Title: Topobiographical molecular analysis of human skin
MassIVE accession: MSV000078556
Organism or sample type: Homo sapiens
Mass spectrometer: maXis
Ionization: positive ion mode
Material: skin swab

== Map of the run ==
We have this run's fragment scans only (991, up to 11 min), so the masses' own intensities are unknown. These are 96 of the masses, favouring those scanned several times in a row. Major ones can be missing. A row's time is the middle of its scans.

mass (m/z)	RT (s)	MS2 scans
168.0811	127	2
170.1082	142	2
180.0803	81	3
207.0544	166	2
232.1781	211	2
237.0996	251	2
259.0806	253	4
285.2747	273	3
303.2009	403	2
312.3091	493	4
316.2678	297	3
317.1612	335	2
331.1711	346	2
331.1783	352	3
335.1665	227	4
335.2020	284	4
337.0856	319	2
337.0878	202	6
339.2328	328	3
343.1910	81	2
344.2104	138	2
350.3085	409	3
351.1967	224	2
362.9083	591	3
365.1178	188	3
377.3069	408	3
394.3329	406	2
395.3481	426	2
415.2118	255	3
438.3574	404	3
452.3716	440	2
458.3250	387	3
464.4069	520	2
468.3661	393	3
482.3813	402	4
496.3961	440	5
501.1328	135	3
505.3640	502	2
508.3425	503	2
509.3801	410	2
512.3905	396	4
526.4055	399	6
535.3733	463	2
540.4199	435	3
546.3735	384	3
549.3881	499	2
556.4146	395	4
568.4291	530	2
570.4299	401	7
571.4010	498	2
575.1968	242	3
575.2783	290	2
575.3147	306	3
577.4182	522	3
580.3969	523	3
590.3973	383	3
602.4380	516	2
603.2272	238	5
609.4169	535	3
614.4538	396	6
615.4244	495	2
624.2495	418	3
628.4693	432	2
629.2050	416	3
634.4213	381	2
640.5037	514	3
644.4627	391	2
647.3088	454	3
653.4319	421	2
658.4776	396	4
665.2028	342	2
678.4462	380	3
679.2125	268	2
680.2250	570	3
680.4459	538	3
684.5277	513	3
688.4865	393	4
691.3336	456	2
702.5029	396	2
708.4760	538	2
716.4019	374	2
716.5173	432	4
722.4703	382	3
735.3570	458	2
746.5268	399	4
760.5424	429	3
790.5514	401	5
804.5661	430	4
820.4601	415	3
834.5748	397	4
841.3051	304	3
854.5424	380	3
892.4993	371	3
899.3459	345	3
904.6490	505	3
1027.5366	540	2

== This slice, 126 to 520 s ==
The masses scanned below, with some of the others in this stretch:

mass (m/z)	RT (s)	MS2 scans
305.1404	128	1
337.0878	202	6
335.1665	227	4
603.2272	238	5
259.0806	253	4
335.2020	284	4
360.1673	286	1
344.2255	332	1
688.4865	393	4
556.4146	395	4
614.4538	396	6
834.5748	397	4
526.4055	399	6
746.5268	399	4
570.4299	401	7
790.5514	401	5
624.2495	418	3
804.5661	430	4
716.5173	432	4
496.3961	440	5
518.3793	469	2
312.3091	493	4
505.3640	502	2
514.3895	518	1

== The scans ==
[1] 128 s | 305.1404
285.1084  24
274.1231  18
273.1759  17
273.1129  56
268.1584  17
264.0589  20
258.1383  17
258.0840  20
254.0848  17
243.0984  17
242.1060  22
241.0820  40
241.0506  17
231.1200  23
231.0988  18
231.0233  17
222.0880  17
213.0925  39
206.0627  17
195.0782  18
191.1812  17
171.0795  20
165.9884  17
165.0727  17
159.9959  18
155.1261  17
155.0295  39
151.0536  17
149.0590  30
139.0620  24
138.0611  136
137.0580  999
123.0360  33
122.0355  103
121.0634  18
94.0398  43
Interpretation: Ion formula probably C17H21O5+. (p = 0.58).
Fragment ions: 273.1129 C16H17O4+; 241.0820 C15H13O3+; 137.0580 C8H9O2+

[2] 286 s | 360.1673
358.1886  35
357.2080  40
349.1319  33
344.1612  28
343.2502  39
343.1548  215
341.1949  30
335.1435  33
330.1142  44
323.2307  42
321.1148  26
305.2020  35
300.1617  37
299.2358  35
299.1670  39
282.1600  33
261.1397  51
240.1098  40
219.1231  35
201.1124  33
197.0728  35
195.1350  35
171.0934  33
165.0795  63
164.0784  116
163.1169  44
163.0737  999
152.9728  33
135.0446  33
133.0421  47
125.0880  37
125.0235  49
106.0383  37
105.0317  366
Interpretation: Likely formula C16H22O8 ([M+NH4]+, ion C16H26NO8+). A better scan would help confirm this. (p = 0.78).
Fragment ions: 330.1142 C14H20NO8+; 163.0737 C10H11O2+; 125.0235 C6H5O3+; 105.0317 C7H5O+

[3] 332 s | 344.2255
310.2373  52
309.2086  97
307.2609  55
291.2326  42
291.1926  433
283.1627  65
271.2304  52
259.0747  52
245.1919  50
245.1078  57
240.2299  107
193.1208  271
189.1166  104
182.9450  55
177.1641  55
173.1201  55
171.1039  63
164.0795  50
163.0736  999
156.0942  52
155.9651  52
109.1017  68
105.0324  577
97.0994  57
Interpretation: [M+NH4]+ of C14H30O8, probably heptaethylene glycol, OCCOCCOCCOCCOCCOCCOCCO. A better scan would help confirm this. (p = 0.85).
Fragment ions: 177.1641 C13H21+; 163.0736 C10H11O2+; 109.1017 C8H13+; 105.0324 C7H5O+; 97.0994 C7H13+
Ranked candidates for C14H30O8 [M+NH4]+: heptaethylene glycol, OCCOCCOCCOCCOCCOCCOCCO, p=0.85; not listed, p=0.15

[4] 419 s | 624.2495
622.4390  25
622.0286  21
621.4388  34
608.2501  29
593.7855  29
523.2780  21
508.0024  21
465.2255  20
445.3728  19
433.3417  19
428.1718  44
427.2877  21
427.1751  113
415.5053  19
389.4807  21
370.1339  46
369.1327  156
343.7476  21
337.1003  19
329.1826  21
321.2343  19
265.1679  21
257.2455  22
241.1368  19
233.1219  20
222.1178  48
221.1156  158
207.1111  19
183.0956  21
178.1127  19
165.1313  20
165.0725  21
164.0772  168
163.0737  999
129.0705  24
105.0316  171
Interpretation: Ion formula probably C26H42NO16+. A better scan would help confirm this. (p = 0.78).
Fragment ions: 369.1327 C14H25O11+; 221.1156 C13H17O3+; 163.0737 C10H11O2+; 105.0316 C7H5O+

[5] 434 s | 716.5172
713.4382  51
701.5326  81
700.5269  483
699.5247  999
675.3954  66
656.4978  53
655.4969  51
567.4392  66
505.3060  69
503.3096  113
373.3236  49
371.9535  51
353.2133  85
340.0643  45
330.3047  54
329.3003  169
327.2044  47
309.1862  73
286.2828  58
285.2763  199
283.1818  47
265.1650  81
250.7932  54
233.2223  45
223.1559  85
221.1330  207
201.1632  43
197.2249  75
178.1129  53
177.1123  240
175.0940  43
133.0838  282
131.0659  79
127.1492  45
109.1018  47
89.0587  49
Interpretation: Ion formula probably C35H74NO13+.

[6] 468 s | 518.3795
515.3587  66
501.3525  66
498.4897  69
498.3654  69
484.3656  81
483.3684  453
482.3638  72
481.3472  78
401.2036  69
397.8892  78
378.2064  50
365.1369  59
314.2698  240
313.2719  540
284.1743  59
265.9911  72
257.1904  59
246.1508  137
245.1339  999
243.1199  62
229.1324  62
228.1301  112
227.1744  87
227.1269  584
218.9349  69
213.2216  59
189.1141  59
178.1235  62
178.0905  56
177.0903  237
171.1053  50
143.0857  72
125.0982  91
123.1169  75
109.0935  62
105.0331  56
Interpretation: Ion formula probably C26H57KNO6+. This ion alone may not settle the call.

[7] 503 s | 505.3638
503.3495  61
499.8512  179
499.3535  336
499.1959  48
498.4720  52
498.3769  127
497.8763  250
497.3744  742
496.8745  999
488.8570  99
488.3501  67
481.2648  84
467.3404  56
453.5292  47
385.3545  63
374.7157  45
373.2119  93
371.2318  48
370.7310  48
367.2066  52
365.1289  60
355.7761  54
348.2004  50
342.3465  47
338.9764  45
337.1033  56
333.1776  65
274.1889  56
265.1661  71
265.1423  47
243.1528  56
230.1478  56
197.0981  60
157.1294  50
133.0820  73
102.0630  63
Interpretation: Ion formula probably C29H49N2O5+. This ion alone may not settle the call. Much of the strong signal is not assigned to this ion.

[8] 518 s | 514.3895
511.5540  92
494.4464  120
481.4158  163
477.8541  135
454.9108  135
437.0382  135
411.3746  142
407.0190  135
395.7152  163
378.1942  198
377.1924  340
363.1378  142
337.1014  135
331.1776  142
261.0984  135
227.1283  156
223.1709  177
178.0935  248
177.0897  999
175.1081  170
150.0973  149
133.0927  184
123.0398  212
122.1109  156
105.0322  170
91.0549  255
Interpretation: Ion formula probably C32H52NO4+.

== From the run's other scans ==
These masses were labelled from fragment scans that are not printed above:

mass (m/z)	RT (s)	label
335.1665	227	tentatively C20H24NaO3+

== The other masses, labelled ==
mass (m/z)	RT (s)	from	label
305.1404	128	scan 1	tentatively C17H21O5+
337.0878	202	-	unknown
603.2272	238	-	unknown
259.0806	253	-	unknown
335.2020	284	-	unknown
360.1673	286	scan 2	probably C16H22O8 [M+NH4]+
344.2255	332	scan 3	likely heptaethylene glycol, C14H30O8 [M+NH4]+, usually a lab contaminant
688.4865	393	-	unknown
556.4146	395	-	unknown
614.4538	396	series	likely a PEG-type polymer or detergent, one of a series with steps of C2H4O
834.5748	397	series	likely a PEG-type polymer or detergent, one of a series with steps of C2H4O
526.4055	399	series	likely a PEG-type polymer or detergent, one of a series with steps of C2H4O
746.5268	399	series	likely a PEG-type polymer or detergent, one of a series with steps of C2H4O
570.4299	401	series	likely a PEG-type polymer or detergent, one of a series with steps of C2H4O
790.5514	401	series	likely a PEG-type polymer or detergent, one of a series with steps of C2H4O
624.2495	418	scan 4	tentatively C26H42NO16+
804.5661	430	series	likely a PEG-type polymer or detergent, one of a series with steps of C2H4O
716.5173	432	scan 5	tentatively C35H74NO13+, in a PEG-type series, so probably a contaminant
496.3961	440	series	likely a PEG-type polymer or detergent, one of a series with steps of C2H4O
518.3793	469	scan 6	tentatively C26H57KNO6+
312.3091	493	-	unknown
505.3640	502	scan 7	tentatively C29H49N2O5+ (the spectrum may be mixed)
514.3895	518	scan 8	tentatively C32H52NO4+